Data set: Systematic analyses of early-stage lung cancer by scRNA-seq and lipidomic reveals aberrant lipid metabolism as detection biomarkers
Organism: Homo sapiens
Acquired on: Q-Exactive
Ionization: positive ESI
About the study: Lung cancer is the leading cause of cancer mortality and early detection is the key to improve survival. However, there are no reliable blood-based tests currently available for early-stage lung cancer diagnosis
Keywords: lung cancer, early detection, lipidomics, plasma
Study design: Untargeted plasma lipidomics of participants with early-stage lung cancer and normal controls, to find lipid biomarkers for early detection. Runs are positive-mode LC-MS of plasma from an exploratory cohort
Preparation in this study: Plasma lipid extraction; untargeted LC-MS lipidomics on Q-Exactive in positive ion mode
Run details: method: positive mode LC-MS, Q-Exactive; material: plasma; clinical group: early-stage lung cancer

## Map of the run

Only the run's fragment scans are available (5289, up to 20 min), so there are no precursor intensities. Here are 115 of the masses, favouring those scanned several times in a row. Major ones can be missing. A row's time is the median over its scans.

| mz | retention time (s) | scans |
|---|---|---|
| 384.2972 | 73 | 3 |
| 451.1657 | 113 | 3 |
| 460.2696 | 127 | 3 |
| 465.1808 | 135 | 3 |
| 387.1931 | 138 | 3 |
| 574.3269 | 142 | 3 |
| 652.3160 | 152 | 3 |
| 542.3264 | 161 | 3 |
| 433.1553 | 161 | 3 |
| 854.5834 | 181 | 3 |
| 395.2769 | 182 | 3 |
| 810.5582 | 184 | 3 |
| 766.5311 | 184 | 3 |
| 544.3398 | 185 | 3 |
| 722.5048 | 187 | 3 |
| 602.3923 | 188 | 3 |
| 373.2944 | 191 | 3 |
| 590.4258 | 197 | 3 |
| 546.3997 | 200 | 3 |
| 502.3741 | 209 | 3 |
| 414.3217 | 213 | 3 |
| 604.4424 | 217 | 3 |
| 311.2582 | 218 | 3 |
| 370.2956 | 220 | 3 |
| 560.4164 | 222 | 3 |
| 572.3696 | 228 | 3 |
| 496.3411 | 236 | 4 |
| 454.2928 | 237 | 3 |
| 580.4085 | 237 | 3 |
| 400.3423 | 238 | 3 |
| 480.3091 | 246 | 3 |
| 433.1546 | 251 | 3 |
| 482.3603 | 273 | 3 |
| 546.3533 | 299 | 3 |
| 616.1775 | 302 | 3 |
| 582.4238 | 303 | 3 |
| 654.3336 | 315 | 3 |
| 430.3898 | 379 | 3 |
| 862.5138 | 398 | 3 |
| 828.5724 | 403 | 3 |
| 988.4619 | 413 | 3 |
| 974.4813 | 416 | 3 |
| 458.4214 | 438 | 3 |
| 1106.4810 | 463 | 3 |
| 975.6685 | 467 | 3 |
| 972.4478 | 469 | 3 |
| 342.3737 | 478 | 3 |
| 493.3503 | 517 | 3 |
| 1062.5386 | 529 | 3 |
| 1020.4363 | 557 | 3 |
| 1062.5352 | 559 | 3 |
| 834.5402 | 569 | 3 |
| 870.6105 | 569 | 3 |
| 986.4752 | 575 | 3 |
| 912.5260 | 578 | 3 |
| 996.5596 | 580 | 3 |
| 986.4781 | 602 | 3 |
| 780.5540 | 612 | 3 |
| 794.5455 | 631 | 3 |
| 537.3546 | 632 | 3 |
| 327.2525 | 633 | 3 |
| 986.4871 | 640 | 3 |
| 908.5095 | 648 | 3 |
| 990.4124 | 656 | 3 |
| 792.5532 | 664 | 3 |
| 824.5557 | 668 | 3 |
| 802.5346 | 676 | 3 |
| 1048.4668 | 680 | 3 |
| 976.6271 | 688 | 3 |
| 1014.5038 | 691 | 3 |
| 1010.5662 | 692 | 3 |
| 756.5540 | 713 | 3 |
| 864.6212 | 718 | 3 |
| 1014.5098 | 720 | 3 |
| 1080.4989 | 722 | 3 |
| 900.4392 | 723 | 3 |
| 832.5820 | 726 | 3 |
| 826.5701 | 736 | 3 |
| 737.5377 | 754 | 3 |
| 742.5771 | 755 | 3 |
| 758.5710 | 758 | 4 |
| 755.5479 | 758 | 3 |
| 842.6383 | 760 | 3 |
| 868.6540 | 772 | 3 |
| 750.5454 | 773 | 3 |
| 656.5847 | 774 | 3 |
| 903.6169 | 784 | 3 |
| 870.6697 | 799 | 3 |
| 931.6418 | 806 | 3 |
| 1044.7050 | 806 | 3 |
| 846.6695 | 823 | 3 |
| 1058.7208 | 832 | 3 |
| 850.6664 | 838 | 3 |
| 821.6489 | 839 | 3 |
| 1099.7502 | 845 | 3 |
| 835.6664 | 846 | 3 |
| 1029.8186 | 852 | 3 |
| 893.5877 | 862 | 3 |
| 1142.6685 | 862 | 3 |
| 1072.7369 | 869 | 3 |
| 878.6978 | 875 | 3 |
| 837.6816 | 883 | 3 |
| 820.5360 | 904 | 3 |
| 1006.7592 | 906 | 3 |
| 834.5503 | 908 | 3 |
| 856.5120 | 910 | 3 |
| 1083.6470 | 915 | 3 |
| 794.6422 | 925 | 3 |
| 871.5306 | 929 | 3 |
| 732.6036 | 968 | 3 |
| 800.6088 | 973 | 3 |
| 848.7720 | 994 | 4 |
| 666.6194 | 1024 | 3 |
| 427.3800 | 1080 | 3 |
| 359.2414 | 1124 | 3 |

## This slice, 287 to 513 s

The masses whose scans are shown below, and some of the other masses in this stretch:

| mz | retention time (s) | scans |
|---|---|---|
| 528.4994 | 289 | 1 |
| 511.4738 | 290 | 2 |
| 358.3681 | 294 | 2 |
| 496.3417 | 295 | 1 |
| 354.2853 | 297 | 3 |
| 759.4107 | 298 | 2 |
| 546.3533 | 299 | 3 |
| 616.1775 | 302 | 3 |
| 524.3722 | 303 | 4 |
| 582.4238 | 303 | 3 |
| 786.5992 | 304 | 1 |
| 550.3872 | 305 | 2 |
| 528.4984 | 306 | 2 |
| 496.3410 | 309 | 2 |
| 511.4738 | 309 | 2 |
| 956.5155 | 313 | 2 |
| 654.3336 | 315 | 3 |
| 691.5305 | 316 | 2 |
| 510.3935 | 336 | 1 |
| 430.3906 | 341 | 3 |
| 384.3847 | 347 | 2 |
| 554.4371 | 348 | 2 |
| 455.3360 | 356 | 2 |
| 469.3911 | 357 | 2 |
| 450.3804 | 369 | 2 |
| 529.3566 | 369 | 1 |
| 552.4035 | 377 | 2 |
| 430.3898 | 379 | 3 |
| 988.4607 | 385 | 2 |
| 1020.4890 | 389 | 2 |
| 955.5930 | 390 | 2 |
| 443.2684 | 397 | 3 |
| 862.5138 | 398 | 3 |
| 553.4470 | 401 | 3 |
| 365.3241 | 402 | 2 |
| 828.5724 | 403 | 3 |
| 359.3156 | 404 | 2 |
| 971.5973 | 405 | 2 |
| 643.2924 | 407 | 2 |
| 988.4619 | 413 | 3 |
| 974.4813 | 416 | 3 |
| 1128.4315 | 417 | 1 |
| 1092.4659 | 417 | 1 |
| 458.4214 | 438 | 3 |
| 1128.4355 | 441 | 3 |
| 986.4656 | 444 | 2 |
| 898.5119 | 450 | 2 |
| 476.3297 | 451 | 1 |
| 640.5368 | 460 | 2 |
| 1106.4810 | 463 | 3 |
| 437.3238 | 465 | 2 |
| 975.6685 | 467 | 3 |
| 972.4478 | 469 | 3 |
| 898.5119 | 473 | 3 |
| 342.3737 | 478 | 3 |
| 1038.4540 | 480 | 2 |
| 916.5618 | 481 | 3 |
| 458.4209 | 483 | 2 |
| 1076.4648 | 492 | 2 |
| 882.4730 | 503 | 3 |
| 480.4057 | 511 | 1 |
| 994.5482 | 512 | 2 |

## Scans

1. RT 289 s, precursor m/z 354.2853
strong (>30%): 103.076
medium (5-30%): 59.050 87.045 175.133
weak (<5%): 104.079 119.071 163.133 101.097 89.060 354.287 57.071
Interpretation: Ion C17H40NO6+, likely [M+NH4]+ of C17H36O6; structure open. (p = 0.95).
Annotated peaks:
- 59.050 = C3H7O+
- 87.045 = C4H7O2+
- 103.076 = C5H11O2+
- 175.133 = C9H19O3+
- 354.287 = precursor
Possible structures for C17H36O6 [M+NH4]+ (probability):
- CCCCOCCOCCOCOCCOCCOCCCC 0.42
- something else 0.58

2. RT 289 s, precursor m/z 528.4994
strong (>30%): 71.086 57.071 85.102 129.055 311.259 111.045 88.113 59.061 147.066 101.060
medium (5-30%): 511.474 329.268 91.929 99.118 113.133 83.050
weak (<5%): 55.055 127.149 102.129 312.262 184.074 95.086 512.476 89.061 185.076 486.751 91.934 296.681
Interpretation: Composition C32H66NO4+; not identified further. (p = 1.00). Class: Fatty Acyls.
Annotated peaks:
- 55.055 = C4H7+
- 57.071 = C4H9+
- 71.086 = C5H11+
- 83.050 = C5H7O+
- 85.102 = C6H13+
- 99.118 = C7H15+
- 101.060 = C5H9O2+
- 111.045 = C6H7O2+
- 113.133 = C8H17+
- 127.149 = C9H19+
- 129.055 = C6H9O3+
- 147.066 = C6H11O4+
- 329.268 = C19H37O4+
- 511.474 = C32H63O4+ (NH3 lost)

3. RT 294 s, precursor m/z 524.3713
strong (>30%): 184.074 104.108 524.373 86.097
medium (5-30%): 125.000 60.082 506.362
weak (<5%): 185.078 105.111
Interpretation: [M+H]+ of LPC 18:0, C26H54NO7P (rule-based lipid annotation).
Annotated peaks:
- 60.082 = C3H10N+
- 86.097 = C5H12N+
- 104.108 = C5H14NO+
- 125.000 = C2H6O4P+
- 506.362 = C26H53NO6P+ (H2O lost)
- 524.373 = precursor

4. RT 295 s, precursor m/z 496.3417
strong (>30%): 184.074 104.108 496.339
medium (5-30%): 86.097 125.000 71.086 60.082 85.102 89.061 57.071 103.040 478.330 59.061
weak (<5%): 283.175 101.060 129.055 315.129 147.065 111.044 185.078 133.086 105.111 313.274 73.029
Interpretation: Lipid: LPC 16:0 (C24H50NO7P, [M+H]+).
Annotated peaks:
- 57.071 = C4H9+
- 60.082 = C3H10N+
- 71.086 = C5H11+
- 85.102 = C6H13+
- 86.097 = C5H12N+
- 101.060 = C5H9O2+
- 103.040 = C4H7O3+
- 104.108 = C5H14NO+
- 125.000 = C2H6O4P+
- 478.330 = C24H49NO6P+ (H2O lost)
- 496.339 = precursor

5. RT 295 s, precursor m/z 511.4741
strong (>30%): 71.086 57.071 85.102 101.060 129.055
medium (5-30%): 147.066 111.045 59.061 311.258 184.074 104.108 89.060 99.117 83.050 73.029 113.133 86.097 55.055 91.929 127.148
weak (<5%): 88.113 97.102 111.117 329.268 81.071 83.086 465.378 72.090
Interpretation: Composition C32H63O4+; not identified further. (p = 0.99).
Annotated peaks:
- 55.055 = C4H7+
- 57.071 = C4H9+
- 71.086 = C5H11+
- 73.029 = C3H5O2+
- 83.050 = C5H7O+
- 85.102 = C6H13+
- 99.117 = C7H15+
- 101.060 = C5H9O2+
- 111.045 = C6H7O2+
- 113.133 = C8H17+
- 127.148 = C9H19+
- 129.055 = C6H9O3+
- 147.066 = C6H11O4+
- 311.258 = C19H35O3+

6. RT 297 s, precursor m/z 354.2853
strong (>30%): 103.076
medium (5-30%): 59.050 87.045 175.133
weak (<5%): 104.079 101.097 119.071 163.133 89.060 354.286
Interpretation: Ion C17H40NO6+, likely [M+NH4]+ of C17H36O6; structure open. (p = 0.95).
Annotated peaks:
- 59.050 = C3H7O+
- 87.045 = C4H7O2+
- 103.076 = C5H11O2+
- 175.133 = C9H19O3+
- 354.286 = precursor
Possible structures for C17H36O6 [M+NH4]+ (probability):
- CCCCOCCOCCOCOCCOCCOCCCC 0.42
- something else 0.58

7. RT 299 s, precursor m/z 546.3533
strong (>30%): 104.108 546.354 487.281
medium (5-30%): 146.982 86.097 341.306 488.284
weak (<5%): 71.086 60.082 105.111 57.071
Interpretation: Composition C26H54NNaO7P+; not identified further. (p = 1.00). Class: Glycerophospholipids.
Annotated peaks:
- 86.097 = C5H12N+
- 104.108 = C5H14NO+
- 146.982 = C2H5NaO4P+
- 341.306 = C21H41O3+
- 487.281 = C23H45NaO7P+ (C3H9N lost)
- 546.354 = precursor

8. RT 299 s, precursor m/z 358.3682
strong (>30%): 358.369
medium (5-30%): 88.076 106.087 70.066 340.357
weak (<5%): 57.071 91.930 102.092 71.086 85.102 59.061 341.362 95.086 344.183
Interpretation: Composition C22H48NO2+; not identified further. (p = 1.00).
Annotated peaks:
- 57.071 = C4H9+
- 71.086 = C5H11+
- 85.102 = C6H13+
- 95.086 = C7H11+
- 340.357 = C22H46NO+ (H2O lost)
- 358.369 = precursor

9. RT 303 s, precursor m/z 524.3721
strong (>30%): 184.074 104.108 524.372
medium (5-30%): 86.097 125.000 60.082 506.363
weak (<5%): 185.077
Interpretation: Fragments are those of a lysophosphatidylcholine. Mass fits LPC 18:0, C26H54NO7P, as [M+H]+.
Annotated peaks:
- 60.082 = C3H10N+
- 86.097 = C5H12N+
- 104.108 = C5H14NO+
- 125.000 = C2H6O4P+
- 506.363 = C26H53NO6P+ (H2O lost)
- 524.372 = precursor

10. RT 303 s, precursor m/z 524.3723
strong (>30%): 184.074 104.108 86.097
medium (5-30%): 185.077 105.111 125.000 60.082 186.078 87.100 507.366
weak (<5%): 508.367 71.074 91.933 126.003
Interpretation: Fragments are those of a lysophosphatidylcholine. Mass fits LPC 18:0, C26H54NO7P, as [M+H]+.
Annotated peaks:
- 60.082 = C3H10N+
- 86.097 = C5H12N+
- 104.108 = C5H14NO+
- 125.000 = C2H6O4P+

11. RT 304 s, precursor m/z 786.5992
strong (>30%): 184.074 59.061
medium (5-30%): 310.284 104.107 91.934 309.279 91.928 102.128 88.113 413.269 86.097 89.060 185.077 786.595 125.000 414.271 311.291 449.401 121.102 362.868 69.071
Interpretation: PC 36:2, C44H84NO8P, [M+H]+; phosphatidylcholine by its class-specific fragments.
Annotated peaks:
- 69.071 = C5H9+
- 86.097 = C5H12N+
- 88.113 = C5H14N+
- 102.128 = C6H16N+
- 104.107 = C5H14NO+
- 121.102 = C9H13+
- 125.000 = C2H6O4P+
- 309.279 = C20H37O2+
- 449.401 = C29H53O3+

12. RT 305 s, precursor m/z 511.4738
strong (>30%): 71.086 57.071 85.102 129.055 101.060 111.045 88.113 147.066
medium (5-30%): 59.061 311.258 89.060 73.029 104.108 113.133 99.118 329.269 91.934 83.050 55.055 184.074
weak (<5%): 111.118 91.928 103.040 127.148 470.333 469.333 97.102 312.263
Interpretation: Composition C32H63O4+; not identified further. (p = 0.99).
Annotated peaks:
- 55.055 = C4H7+
- 57.071 = C4H9+
- 71.086 = C5H11+
- 73.029 = C3H5O2+
- 83.050 = C5H7O+
- 85.102 = C6H13+
- 99.118 = C7H15+
- 101.060 = C5H9O2+
- 111.045 = C6H7O2+
- 113.133 = C8H17+
- 129.055 = C6H9O3+
- 147.066 = C6H11O4+
- 311.258 = C19H35O3+
- 329.269 = C19H37O4+

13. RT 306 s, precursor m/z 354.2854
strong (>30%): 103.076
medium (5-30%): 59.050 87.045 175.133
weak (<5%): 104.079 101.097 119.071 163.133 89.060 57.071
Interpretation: Ion C17H40NO6+, likely [M+NH4]+ of C17H36O6; structure open. (p = 0.95).
Annotated peaks:
- 59.050 = C3H7O+
- 87.045 = C4H7O2+
- 103.076 = C5H11O2+
- 175.133 = C9H19O3+
Possible structures for C17H36O6 [M+NH4]+ (probability):
- CCCCOCCOCCOCOCCOCCOCCCC 0.42
- something else 0.58

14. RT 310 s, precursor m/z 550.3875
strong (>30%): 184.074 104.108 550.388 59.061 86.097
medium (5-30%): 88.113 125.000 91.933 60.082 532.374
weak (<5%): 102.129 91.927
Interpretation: LPC 20:1, C28H56NO7P, [M+H]+; lysophosphatidylcholine by its class-specific fragments.
Annotated peaks:
- 60.082 = C3H10N+
- 86.097 = C5H12N+
- 88.113 = C5H14N+
- 104.108 = C5H14NO+
- 125.000 = C2H6O4P+
- 550.388 = precursor

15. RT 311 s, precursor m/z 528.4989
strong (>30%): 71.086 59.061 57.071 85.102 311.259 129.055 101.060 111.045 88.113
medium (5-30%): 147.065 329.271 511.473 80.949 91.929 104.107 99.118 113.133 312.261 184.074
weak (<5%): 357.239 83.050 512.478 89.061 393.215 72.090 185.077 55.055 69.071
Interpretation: Composition C32H66NO4+; not identified further. (p = 0.95).
Annotated peaks:
- 55.055 = C4H7+
- 57.071 = C4H9+
- 69.071 = C5H9+
- 71.086 = C5H11+
- 83.050 = C5H7O+
- 85.102 = C6H13+
- 99.118 = C7H15+
- 101.060 = C5H9O2+
- 111.045 = C6H7O2+
- 113.133 = C8H17+
- 129.055 = C6H9O3+
- 147.065 = C6H11O4+
- 329.271 = C19H37O4+
- 511.473 = C32H63O4+ (NH3 lost)

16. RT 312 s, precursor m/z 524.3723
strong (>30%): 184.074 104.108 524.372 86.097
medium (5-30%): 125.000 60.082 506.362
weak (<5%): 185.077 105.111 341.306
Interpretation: LPC 18:0, C26H54NO7P, [M+H]+; lysophosphatidylcholine by its class-specific fragments.
Annotated peaks:
- 60.082 = C3H10N+
- 86.097 = C5H12N+
- 104.108 = C5H14NO+
- 125.000 = C2H6O4P+
- 506.362 = C26H53NO6P+ (H2O lost)
- 524.372 = precursor

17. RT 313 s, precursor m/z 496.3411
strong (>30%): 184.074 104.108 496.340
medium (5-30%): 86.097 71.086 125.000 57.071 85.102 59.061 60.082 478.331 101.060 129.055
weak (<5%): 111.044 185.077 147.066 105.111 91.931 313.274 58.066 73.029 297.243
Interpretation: Fragments are those of a lysophosphatidylcholine. Mass fits LPC 16:0, C24H50NO7P, as [M+H]+.
Annotated peaks:
- 57.071 = C4H9+
- 60.082 = C3H10N+
- 71.086 = C5H11+
- 85.102 = C6H13+
- 86.097 = C5H12N+
- 101.060 = C5H9O2+
- 104.108 = C5H14NO+
- 111.044 = C6H7O2+
- 125.000 = C2H6O4P+
- 129.055 = C6H9O3+
- 147.066 = C6H11O4+
- 478.331 = C24H49NO6P+ (H2O lost)
- 496.340 = precursor

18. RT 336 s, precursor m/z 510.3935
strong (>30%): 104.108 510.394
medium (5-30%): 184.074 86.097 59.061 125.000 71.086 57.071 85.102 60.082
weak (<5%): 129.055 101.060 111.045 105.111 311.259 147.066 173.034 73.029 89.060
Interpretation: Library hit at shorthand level: LPC O-18:0 | C26H56NO6P | [M+H]+.
Annotated peaks:
- 57.071 = C4H9+
- 60.082 = C3H10N+
- 71.086 = C5H11+
- 85.102 = C6H13+
- 86.097 = C5H12N+
- 104.108 = C5H14NO+
- 125.000 = C2H6O4P+
- 510.394 = precursor

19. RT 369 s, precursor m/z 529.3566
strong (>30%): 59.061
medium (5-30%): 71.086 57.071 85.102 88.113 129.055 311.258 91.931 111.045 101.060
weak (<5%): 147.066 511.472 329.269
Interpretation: By mass alone: 88.113 C5H14N+, 85.102 C6H13+, 71.086 C5H11+, 59.061 C2H7N2+, 57.071 C4H9+.

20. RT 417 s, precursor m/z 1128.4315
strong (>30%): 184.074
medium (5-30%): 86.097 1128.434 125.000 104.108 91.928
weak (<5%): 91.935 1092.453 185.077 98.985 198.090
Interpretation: By mass alone: 104.108 C5H14NO+, 86.097 C5H12N+.

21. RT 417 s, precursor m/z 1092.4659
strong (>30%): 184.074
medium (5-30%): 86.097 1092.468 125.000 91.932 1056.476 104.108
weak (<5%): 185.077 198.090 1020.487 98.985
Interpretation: By mass alone: 104.108 C5H14NO+, 86.097 C5H12N+.

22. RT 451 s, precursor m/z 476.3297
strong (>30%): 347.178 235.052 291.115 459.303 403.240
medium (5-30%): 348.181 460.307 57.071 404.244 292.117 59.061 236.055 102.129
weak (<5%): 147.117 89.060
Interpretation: Tentatively bis(2,4-ditert-butylphenyl) hydrogen phosphite, CC(C)(C)c1ccc(OP(O)Oc2ccc(C(C)(C)C)cc2C(C)(C)C)c(C(C)(C)C)c1 (C28H43O3P, [M+NH4]+). (p = 0.58).
Annotated peaks:
- 57.071 = C4H9+
- 235.052 = C12H12O3P+
- 291.115 = C16H20O3P+
- 347.178 = C20H28O3P+
- 403.240 = C24H36O3P+ (C4H11N lost)
- 459.303 = C28H44O3P+ (NH3 lost)
Possible structures for C28H43O3P [M+NH4]+ (probability):
- bis(2,4-ditert-butylphenyl) hydrogen phosphite, CC(C)(C)c1ccc(OP(O)Oc2ccc(C(C)(C)C)cc2C(C)(C)C)c(C(C)(C)C)c1 0.58
- something else 0.42

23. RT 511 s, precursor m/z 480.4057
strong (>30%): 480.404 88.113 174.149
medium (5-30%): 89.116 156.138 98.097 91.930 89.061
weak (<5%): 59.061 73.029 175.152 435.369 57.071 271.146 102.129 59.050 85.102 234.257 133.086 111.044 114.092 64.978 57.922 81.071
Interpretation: Tentative composition C27H55NNaO4+. This ion alone may not settle the call. (p = 0.74).
Annotated peaks:
- 88.113 = C5H14N+
- 98.097 = C6H12N+
- 156.138 = C9H18NO+
- 174.149 = C9H20NO2+
- 480.404 = precursor

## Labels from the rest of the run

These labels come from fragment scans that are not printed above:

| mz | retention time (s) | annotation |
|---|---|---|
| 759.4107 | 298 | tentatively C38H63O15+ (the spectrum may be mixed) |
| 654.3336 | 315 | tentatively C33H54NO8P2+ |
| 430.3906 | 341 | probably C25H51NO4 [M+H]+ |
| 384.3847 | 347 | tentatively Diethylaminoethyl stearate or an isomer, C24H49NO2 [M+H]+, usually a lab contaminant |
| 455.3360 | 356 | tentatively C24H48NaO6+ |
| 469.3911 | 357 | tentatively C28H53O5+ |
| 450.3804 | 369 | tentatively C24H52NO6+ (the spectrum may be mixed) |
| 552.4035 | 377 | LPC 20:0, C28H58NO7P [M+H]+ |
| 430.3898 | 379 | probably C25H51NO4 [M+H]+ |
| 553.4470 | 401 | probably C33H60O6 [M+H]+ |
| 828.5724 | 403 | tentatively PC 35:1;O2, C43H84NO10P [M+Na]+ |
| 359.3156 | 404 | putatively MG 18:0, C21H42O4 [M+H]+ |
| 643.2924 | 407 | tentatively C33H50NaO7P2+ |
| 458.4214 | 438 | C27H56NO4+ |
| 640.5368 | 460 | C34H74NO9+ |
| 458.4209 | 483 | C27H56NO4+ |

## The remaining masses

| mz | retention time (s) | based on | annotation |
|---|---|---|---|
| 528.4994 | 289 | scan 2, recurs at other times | C32H66NO4+ (perhaps background, or a peak's tail) |
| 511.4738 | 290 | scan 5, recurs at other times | C32H63O4+ (perhaps background, or a peak's tail) |
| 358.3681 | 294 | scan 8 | C22H48NO2+ |
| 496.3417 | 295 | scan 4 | LPC 16:0, C24H50NO7P [M+H]+ |
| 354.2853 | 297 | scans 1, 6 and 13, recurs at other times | probably C17H36O6 [M+NH4]+ (perhaps background, or a peak's tail) |
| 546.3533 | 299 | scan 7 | C26H54NNaO7P+ |
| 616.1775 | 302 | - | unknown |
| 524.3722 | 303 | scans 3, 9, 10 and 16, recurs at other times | LPC 18:0, C26H54NO7P [M+H]+ (perhaps background, or a peak's tail) |
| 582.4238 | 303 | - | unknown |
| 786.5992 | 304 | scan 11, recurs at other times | PC 36:2, C44H84NO8P [M+H]+ (perhaps background, or a peak's tail) |
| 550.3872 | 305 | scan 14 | LPC 20:1, C28H56NO7P [M+H]+ |
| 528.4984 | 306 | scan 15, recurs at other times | C32H66NO4+ (perhaps background, or a peak's tail) |
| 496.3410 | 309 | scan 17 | LPC 16:0, C24H50NO7P [M+H]+ |
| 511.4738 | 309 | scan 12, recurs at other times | C32H63O4+ (perhaps background, or a peak's tail) |
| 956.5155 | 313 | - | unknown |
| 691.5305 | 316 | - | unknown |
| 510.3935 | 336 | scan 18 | putatively LPC O-18:0, C26H56NO6P [M+H]+ |
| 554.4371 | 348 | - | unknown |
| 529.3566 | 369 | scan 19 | unknown |
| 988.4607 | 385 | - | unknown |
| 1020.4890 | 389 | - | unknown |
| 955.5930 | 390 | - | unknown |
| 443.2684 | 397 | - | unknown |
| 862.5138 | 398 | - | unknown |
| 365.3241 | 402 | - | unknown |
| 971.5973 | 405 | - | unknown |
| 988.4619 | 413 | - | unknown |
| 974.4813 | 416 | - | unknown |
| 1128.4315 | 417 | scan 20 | unknown |
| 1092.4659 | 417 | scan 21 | unknown |
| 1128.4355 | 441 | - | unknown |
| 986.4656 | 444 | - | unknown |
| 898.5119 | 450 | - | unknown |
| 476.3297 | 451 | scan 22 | tentatively bis(2,4-ditert-butylphenyl) hydrogen phosphite, C28H43O3P [M+NH4]+, usually a lab contaminant |
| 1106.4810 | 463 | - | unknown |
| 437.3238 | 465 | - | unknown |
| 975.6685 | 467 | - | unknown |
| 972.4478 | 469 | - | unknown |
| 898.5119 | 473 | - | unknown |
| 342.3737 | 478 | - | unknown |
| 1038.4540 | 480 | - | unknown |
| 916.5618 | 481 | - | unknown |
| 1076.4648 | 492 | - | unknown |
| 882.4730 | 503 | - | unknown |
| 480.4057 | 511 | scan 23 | tentatively C27H55NNaO4+ |
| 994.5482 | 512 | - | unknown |